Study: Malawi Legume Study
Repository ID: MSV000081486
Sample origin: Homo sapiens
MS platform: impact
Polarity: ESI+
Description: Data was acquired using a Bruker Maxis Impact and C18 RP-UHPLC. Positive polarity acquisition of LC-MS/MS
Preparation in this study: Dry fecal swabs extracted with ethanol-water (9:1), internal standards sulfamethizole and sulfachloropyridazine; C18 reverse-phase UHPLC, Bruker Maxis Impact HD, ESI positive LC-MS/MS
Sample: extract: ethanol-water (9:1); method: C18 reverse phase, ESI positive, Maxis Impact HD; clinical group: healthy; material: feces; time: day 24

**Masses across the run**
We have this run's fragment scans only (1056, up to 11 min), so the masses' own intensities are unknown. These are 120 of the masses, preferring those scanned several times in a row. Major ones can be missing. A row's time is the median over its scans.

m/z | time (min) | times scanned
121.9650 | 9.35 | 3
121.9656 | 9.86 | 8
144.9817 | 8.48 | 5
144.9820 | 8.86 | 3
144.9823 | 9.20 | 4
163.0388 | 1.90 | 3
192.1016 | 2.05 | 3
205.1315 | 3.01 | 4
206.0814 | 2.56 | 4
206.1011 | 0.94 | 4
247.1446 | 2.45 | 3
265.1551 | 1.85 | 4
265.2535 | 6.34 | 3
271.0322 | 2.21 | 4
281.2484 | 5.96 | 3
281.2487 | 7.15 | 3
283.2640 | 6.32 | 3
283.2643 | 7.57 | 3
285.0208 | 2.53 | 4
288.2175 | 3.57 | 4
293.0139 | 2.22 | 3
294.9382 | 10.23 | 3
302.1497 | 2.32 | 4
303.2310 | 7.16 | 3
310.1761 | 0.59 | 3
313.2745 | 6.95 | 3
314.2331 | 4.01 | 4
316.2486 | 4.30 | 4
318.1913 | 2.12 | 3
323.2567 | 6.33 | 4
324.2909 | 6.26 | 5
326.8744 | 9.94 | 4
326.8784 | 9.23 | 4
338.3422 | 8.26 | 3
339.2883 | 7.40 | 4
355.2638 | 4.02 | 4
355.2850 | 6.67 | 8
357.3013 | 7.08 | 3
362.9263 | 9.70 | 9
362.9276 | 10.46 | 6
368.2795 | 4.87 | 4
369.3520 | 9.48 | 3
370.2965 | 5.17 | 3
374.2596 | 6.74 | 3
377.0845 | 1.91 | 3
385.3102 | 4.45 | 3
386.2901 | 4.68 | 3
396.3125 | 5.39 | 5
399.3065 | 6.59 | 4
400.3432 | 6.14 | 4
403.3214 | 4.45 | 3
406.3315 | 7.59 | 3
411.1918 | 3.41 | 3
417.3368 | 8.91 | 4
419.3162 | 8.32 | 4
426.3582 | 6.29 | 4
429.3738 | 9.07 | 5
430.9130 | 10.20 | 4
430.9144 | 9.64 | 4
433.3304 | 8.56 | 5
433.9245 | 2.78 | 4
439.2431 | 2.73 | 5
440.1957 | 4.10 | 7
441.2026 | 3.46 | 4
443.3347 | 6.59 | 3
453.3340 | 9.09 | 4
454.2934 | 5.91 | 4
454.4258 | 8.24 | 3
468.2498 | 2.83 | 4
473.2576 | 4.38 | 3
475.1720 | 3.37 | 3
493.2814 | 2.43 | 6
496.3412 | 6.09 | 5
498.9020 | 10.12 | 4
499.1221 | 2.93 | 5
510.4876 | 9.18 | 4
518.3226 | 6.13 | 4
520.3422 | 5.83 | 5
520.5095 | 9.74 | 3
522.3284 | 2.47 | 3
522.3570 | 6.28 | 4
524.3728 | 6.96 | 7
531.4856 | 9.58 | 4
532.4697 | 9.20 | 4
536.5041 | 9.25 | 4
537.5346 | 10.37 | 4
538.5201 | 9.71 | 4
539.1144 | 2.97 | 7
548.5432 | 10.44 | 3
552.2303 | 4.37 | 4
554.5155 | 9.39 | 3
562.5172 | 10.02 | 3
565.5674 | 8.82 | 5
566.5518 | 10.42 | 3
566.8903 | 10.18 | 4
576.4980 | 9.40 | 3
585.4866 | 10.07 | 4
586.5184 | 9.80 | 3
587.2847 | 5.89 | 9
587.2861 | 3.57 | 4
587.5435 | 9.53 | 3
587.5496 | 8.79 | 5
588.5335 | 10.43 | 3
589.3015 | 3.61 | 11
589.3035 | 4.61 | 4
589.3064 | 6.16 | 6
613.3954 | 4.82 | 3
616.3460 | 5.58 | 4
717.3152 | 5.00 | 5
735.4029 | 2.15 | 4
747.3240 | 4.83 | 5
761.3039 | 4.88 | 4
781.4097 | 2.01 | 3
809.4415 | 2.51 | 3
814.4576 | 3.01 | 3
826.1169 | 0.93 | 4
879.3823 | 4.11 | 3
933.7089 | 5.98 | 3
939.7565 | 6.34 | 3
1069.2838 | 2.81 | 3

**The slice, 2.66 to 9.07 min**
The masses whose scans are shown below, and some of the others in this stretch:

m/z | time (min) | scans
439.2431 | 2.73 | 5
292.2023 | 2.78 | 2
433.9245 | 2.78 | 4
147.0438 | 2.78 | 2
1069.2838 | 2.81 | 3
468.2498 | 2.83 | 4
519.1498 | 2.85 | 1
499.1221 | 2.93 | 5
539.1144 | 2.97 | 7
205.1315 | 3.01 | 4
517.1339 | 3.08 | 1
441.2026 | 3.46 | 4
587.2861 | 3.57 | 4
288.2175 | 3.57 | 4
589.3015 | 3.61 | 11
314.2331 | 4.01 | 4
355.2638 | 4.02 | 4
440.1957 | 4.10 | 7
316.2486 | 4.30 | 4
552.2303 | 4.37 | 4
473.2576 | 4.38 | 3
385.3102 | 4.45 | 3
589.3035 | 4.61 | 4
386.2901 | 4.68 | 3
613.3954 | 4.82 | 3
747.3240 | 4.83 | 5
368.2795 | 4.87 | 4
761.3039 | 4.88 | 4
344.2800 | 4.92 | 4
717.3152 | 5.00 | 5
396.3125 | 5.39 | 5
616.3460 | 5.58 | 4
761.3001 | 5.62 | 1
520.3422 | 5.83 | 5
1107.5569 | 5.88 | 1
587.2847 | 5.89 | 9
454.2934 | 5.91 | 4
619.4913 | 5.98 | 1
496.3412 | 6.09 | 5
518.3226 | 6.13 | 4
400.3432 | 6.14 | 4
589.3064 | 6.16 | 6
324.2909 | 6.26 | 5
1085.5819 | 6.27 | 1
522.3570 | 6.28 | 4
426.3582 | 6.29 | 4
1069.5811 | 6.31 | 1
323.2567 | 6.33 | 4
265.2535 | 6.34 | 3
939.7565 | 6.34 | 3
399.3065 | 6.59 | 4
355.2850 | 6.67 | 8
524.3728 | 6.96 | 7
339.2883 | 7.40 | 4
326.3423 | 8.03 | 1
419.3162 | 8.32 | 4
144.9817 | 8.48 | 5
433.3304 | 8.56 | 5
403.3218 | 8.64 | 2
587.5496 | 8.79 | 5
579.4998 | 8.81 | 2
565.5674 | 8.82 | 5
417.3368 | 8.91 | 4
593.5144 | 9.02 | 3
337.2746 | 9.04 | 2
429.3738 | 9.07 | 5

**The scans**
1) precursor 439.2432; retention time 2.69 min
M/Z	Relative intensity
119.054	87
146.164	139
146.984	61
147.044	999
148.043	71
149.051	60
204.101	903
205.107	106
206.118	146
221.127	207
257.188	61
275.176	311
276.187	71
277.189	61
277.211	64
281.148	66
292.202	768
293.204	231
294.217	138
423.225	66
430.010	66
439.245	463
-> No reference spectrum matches. Formula candidates: C22H35N2O7+ 0.22.

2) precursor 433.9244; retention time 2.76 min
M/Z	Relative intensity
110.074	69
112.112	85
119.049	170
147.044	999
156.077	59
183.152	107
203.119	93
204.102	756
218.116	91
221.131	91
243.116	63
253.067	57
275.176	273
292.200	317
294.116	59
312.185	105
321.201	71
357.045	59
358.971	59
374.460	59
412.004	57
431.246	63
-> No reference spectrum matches. Formula: undetermined. Low-mass fragments fit 112.112 C7H14N+.

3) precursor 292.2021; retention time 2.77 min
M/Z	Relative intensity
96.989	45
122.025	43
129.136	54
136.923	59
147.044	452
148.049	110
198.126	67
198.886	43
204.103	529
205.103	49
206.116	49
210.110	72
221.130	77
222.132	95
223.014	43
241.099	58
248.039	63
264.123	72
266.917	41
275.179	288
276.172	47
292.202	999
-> Ion formula probably C16H26N3O2+. Possibly formed in the source.

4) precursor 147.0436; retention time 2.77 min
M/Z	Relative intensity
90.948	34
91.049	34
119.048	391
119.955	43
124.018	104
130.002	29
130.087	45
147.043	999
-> The ion is C9H7O2+. A better scan would help confirm this.
Annotated peaks: 119.048 = C8H7O+ loss of CO; 147.043 = C9H7O2+ precursor

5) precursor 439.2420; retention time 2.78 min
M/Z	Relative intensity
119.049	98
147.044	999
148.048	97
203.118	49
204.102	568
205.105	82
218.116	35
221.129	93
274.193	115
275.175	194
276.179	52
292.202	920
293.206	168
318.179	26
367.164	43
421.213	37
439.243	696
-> Likely Dicoumaroyl Spermidine, O=C(C=Cc1ccc(O)cc1)NCCCCNCCCNC(=O)C=Cc1ccc(O)cc1 or a close isomer (C25H31N3O4, [M+H]+). What was isolated is the M+1 isotope of that ion.

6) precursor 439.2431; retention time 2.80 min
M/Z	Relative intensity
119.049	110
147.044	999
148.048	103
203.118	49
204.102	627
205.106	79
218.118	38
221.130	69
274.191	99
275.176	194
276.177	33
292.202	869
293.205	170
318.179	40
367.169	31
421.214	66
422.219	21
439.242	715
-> Likely Dicoumaroyl Spermidine, O=C(C=Cc1ccc(O)cc1)NCCCCNCCCNC(=O)C=Cc1ccc(O)cc1 or a close isomer (C25H31N3O4, [M+H]+). What was isolated is the M+1 isotope of that ion.

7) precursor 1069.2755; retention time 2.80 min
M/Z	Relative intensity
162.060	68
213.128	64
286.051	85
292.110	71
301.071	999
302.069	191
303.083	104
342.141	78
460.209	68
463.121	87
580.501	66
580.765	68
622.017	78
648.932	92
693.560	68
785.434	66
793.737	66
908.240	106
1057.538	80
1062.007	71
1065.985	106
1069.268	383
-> The ion is C50H53O26+. A better scan would help confirm this.
Annotated peaks: 213.128 = C15H17O+; 301.071 = C16H13O6+; 463.121 = C22H23O11+; 1069.268 = C50H53O26+ precursor
Ranked candidates for C50H53O26 [M]+: COc1cc(-c2[o+]c3cc(O)cc(OC4OC(CO)C(O)C(O)C4O)c3cc2OC2OC(COC(=O)C=Cc3ccc(O)c(O)c3)C(O)C(O)C2OC2OC(COC(=O)c3ccc(O)cc3)C(O)C(O)C2O)ccc1O (12%); COc1cc(-c2[o+]c3cc(O)cc(OC4OC(CO)C(O)C(O)C4O)c3cc2OC2OC(COC(=O)c3ccc(O)cc3)C(O)C(O)C2OC2OC(COC(=O)C=Cc3ccc(O)c(O)c3)C(O)C(O)C2O)ccc1O (3%); none of these (85%)

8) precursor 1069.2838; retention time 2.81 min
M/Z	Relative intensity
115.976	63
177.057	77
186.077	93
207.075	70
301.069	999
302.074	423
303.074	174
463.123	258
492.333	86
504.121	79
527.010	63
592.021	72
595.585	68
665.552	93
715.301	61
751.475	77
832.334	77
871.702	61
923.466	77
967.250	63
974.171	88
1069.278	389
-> Ion C50H53O26+, likely [M]+ of C50H53O26; structure open. Likely class: Flavonoids.
Annotated peaks: 301.069 = C16H13O6+; 463.123 = C22H23O11+; 967.250 = C46H47O23+ loss of C4H6O3; 1069.278 = C50H53O26+ precursor
Ranked candidates for C50H53O26 [M]+: COc1cc(-c2[o+]c3cc(O)cc(OC4OC(CO)C(O)C(O)C4O)c3cc2OC2OC(COC(=O)C=Cc3ccc(O)c(O)c3)C(O)C(O)C2OC2OC(COC(=O)c3ccc(O)cc3)C(O)C(O)C2O)ccc1O (15%); COc1cc(-c2[o+]c3cc(O)cc(OC4OC(CO)C(O)C(O)C4O)c3cc2OC2OC(COC(=O)c3ccc(O)cc3)C(O)C(O)C2OC2OC(COC(=O)C=Cc3ccc(O)c(O)c3)C(O)C(O)C2O)ccc1O (4%); none of these (81%)

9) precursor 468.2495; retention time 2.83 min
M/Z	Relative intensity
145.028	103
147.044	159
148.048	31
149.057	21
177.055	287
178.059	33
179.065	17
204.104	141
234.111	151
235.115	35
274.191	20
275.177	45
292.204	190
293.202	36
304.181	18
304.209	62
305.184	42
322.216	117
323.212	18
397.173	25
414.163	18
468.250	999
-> [M+H]+ of C26H33N3O5; a weak lead is COc1cc(C=CC(=O)NCCCCNCCCNC(=O)C=Cc2ccc(O)cc2)ccc1O or something close to it.
Annotated peaks: 145.028 = C9H5O2+; 147.044 = C9H7O2+; 177.055 = C10H9O3+; 179.065 = C5H11N2O5+; 234.111 = C13H16NO3+; 274.191 = C16H24N3O+ loss of C10H10O4; 275.177 = C21H23+ loss of C5H11N3O5; 293.202 = C20H25N2+ loss of C6H9NO5; 304.181 = C20H22N3+ loss of C6H12O5; 305.184 = C17H25N2O3+ loss of C9H9NO2; 322.216 = C22H28NO+ loss of C4H6N2O4; 323.212 = C21H27N2O+ loss of C5H7NO4; 397.173 = C22H25N2O5+ loss of C4H9N; 468.250 = C26H34N3O5+ precursor
Ranked candidates for C26H33N3O5 [M+H]+: COc1cc(C=CC(=O)NCCCCNCCCNC(=O)C=Cc2ccc(O)cc2)ccc1O (6%); COc1cc(C=CC(=O)NCCCNCCCCNC(=O)C=Cc2ccc(O)cc2)ccc1O (5%); COc1cc(C=CC(=O)N(CCCCN)CCCNC(=O)C=Cc2ccc(O)cc2)ccc1O (4%); COc1cc(C=CC(=O)N(CCCN)CCCCNC(=O)C=Cc2ccc(O)cc2)ccc1O (4%); COc1cc(C=CC(=O)NCCCN(CCCCN)C(=O)C=Cc2ccc(O)cc2)ccc1O (3%); none of these (78%)

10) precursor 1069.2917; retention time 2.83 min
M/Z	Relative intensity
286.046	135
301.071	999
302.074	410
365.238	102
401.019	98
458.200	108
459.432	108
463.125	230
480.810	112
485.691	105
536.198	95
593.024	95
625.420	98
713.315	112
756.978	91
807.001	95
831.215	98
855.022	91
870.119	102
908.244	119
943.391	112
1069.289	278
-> The ion is C50H53O26+. A better scan would help confirm this.
Annotated peaks: 301.071 = C16H13O6+; 593.024 = C20H17O21+; 1069.289 = C50H53O26+ precursor
Ranked candidates for C50H53O26 [M]+: COc1cc(-c2[o+]c3cc(O)cc(OC4OC(CO)C(O)C(O)C4O)c3cc2OC2OC(COC(=O)C=Cc3ccc(O)c(O)c3)C(O)C(O)C2OC2OC(COC(=O)c3ccc(O)cc3)C(O)C(O)C2O)ccc1O (12%); COc1cc(-c2[o+]c3cc(O)cc(OC4OC(CO)C(O)C(O)C4O)c3cc2OC2OC(COC(=O)c3ccc(O)cc3)C(O)C(O)C2OC2OC(COC(=O)C=Cc3ccc(O)c(O)c3)C(O)C(O)C2O)ccc1O (3%); none of these (85%)

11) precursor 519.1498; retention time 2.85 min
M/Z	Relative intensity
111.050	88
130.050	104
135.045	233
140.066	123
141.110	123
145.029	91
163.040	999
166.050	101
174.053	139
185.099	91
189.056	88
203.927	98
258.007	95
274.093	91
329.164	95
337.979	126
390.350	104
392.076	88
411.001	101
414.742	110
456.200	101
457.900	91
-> Ion formula probably C25H27O12+.

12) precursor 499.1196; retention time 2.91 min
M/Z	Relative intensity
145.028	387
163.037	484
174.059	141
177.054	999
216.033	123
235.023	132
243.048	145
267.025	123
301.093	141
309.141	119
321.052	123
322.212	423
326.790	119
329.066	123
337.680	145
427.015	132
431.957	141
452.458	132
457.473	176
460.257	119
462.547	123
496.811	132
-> The ion is C25H23O11+. A better scan would help confirm this.

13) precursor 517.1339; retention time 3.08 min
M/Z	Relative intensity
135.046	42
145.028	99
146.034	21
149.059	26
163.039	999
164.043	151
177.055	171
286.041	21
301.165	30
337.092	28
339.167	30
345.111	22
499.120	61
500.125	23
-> Ion C25H25O12+, likely [M+H]+ of C25H24O12; structure open.
Annotated peaks: 145.028 = C9H5O2+; 163.039 = C9H7O3+; 177.055 = C10H9O3+; 499.120 = C25H23O11+ loss of H2O

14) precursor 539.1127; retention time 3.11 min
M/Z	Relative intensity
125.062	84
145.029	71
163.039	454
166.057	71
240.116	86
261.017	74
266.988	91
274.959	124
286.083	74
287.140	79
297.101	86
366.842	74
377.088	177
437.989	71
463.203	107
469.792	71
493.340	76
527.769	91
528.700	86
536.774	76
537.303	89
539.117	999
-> The ion is C25H24NaO12+. A better scan would help confirm this.

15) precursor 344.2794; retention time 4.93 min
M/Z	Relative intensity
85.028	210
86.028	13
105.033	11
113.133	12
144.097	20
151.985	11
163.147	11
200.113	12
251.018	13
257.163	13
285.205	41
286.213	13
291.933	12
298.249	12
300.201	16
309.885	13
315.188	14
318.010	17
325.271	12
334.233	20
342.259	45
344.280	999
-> The ion is C19H38NO4+. Likely class: Fatty Acyls.
Annotated peaks: 85.028 = C4H5O2+; 105.033 = C7H5O+; 113.133 = C8H17+; 163.147 = C12H19+; 285.205 = C16H29O4+ loss of C3H9N; 344.280 = C19H38NO4+ precursor

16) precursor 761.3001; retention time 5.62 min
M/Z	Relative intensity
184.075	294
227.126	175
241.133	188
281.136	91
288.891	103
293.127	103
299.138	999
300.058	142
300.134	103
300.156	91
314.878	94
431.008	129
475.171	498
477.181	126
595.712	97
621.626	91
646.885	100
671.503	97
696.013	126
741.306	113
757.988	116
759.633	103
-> Ion C39H45N4O12+, likely [M+H]+ of C39H44N4O12; structure open. A better scan would help confirm this.
Annotated peaks: 184.075 = C12H10NO+; 241.133 = C15H17N2O+; 293.127 = C18H17N2O2+; 299.138 = C17H19N2O3+; 300.134 = C16H18N3O3+
Ranked candidates for C39H44N4O12 [M+H]+: Bilirubin glucuronide, C=CC1=C(C)C(=Cc2[nH]c(Cc3[nH]c(C=C4NC(=O)C(C)=C4C=C)c(C)c3CCC(=O)O)c(CCC(=O)OC3OC(C(=O)O)C(O)C(O)C3O)c2C)NC1=O (14%); mono(glucosyluronic acid)bilirubin, C=CC1=C(C)C(=Cc2[nH]c(Cc3[nH]c(C=C4NC(=O)C(C)=C4C=C)c(C)c3CCC(=O)OC3OC(C(=O)O)C(O)C(O)C3O)c(CCC(=O)O)c2C)NC1=O (8%); C=CC1=C(C)C(=Cc2[nH]c(Cc3[nH]c(C=C4NC(=O)C(C)=C4C=C)c(C)c3CCC(=O)O)c(CCC(=O)OC3C(O)OC(C(=O)O)C(O)C3O)c2C)NC1=O (4%); C=CC1=C(C)C(=CC2=NC(Cc3[nH]c(C=C4NC(=O)C(C)=C4C=C)c(C)c3CCC(=O)OC3OC(C(=O)O)C(O)C(O)C3O)C(CCC(=O)O)=C2C)NC1=O (3%); none of these (71%)

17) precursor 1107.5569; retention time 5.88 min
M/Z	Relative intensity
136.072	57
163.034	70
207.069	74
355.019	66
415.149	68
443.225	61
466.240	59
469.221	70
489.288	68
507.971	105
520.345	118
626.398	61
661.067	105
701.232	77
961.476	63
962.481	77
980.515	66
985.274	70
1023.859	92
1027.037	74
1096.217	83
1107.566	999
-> Ion formula probably C53H87O24+. A better scan would help confirm this.

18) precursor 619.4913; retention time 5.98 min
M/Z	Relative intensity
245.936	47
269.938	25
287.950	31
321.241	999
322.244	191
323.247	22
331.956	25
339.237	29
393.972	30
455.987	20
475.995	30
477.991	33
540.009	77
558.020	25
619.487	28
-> The ion is C36H68NaO6+.

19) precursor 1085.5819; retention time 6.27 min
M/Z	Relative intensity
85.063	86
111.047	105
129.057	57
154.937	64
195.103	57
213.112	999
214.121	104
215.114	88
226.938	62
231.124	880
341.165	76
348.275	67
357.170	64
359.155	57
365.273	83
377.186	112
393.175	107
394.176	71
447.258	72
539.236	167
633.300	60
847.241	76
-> The ion is C51H89O24+. A better scan would help confirm this.

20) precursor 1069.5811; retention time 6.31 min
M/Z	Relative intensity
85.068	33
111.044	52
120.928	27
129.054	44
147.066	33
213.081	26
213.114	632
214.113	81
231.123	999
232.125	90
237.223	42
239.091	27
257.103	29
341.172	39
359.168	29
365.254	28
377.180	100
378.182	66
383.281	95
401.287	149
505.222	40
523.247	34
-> The ion is C51H89O23+. Likely class: Organooxygen compounds.
Annotated peaks: 111.044 = C6H7O2+; 129.054 = C6H9O3+; 231.123 = C11H19O5+; 377.180 = C17H29O9+; 383.281 = C22H39O5+; 401.287 = C22H41O6+

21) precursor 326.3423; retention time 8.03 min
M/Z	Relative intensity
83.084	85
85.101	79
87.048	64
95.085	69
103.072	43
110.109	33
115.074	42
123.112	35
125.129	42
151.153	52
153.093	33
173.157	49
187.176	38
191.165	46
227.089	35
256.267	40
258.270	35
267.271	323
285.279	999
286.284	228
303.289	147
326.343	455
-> Ion formula probably C21H44NO+. A better scan would help confirm this. Some main peaks are unassigned, so the spectrum may be mixed.

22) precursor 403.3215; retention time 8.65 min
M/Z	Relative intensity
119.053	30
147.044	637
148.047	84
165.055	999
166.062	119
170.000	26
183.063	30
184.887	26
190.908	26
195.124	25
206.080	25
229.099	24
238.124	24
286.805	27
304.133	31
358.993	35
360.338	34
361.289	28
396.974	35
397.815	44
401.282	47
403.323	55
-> Ion C26H43O3+, likely [M+H]+ of C26H42O3; structure open. A better scan would help confirm this.
Annotated peaks: 147.044 = C9H7O2+; 165.055 = C9H9O3+; 403.323 = C26H43O3+ precursor

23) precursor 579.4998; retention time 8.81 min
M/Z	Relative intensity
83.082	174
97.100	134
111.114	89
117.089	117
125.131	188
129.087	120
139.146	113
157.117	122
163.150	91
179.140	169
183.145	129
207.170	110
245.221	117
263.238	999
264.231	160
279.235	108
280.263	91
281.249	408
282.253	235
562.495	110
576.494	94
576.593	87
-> The ion is C36H67O5+.
Annotated peaks: 97.100 = C7H13+; 125.131 = C9H17+; 263.238 = C18H31O+; 281.249 = C18H33O2+
Ranked candidates for C36H66O5 [M+H]+: CCCCCCC(O)CC=CCCCCCCCC(=O)OC(CC=CCCCCCCCC(=O)O)CCCCCC (7%); CCCCCCC(O)CC=CCCCCCCCC(=O)OC(=O)CCCCCCCC=CCC(O)CCCCCC (5%); none of these (88%)

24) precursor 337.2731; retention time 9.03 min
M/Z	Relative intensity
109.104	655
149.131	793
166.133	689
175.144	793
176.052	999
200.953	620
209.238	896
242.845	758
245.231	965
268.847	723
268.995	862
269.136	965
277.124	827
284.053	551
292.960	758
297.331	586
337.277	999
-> Ion formula probably C21H37O3+.

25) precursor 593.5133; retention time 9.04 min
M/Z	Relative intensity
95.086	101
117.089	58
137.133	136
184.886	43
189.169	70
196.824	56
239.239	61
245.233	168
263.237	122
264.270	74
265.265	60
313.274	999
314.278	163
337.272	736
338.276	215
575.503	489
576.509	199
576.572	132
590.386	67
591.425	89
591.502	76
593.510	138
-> Ion C37H69O5+, likely [M+H]+ of C37H68O5; structure open. Likely class: Glycerolipids.
Annotated peaks: 95.086 = C7H11+; 137.133 = C10H17+; 263.237 = C18H31O+; 313.274 = C19H37O3+; 337.272 = C21H37O3+; 575.503 = C37H67O4+ loss of H2O; 593.510 = C37H69O5+ precursor

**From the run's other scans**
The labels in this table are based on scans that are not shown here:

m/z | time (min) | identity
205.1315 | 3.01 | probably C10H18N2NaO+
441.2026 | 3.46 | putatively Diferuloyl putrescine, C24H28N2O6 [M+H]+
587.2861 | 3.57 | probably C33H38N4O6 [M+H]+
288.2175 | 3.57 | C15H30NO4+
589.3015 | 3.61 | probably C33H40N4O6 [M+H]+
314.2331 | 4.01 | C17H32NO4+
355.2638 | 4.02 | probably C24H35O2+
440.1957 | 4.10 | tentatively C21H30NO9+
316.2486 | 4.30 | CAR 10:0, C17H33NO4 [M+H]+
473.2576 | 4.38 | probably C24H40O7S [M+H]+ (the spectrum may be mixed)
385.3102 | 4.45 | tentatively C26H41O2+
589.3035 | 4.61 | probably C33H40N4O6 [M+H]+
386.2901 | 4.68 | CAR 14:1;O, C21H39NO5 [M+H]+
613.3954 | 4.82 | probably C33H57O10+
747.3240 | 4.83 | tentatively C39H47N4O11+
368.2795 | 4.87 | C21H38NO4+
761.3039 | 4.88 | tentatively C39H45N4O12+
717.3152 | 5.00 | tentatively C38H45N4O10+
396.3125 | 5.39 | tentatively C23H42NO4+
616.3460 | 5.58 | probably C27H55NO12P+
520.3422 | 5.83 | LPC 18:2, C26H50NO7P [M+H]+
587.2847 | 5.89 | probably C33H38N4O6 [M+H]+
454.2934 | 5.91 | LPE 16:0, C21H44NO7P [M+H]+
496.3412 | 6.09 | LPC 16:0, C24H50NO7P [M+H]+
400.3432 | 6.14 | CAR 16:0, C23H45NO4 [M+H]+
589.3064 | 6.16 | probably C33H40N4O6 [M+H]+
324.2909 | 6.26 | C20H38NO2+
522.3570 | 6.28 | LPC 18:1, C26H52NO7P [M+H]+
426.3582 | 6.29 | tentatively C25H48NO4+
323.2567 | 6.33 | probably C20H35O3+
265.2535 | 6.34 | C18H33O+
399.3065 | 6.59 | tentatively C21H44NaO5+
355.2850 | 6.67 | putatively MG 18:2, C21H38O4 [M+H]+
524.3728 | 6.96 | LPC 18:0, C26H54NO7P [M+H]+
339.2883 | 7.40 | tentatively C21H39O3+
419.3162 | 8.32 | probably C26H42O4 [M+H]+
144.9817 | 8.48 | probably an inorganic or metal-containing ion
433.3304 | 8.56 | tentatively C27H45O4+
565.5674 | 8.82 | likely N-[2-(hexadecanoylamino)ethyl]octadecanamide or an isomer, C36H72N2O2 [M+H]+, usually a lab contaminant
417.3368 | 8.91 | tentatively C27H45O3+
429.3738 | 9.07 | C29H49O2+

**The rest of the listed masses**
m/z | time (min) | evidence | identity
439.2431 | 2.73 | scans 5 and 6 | perhaps an isotope peak of C25H32N3O4+
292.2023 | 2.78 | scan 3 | tentatively C16H26N3O2+
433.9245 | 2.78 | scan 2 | unassigned
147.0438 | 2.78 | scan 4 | probably C9H7O2+
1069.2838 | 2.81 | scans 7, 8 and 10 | probably C50H53O26 [M]+
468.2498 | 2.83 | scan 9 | tentatively COc1cc(C=CC(=O)NCCCCNCCCNC(=O)C=Cc2ccc(O)cc2)ccc1O or an isomer, C26H33N3O5 [M+H]+
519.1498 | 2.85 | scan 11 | tentatively C25H27O12+
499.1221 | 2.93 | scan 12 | probably C25H23O11+
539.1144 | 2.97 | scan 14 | probably C25H24NaO12+
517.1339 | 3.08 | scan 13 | probably C25H24O12 [M+H]+
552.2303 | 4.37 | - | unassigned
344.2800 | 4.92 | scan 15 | C19H38NO4+
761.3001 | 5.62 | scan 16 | probably C39H44N4O12 [M+H]+
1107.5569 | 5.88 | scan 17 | tentatively C53H87O24+
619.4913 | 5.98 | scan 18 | C36H68NaO6+
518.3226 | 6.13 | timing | probably [M+Na]+ of the molecule that gives 496.3412 (LPC 16:0)
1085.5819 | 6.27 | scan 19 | probably C51H89O24+
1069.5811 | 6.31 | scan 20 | C51H89O23+
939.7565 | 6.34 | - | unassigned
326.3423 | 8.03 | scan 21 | tentatively C21H44NO+ (the spectrum may be mixed)
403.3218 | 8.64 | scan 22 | probably C26H42O3 [M+H]+
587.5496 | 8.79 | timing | probably [M+Na]+ of the molecule that gives 565.5674 (likely N-[2-(hexadecanoylamino)ethyl]octadecanamide or an isomer), usually a lab contaminant
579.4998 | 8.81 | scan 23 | C36H67O5+
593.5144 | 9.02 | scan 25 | probably C37H68O5 [M+H]+
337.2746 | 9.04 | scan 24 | tentatively C21H37O3+

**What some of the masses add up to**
- At 6.09 min, 2 masses probably come from one molecule, LPC 16:0 (C24H50NO7P): 496.3412 [M+H]+ and 518.3226 [M+Na]+.
- At 8.82 min, 2 masses probably come from one molecule, likely N-[2-(hexadecanoylamino)ethyl]octadecanamide or an isomer (C36H72N2O2), usually a lab contaminant: 565.5674 [M+H]+ and 587.5496 [M+Na]+.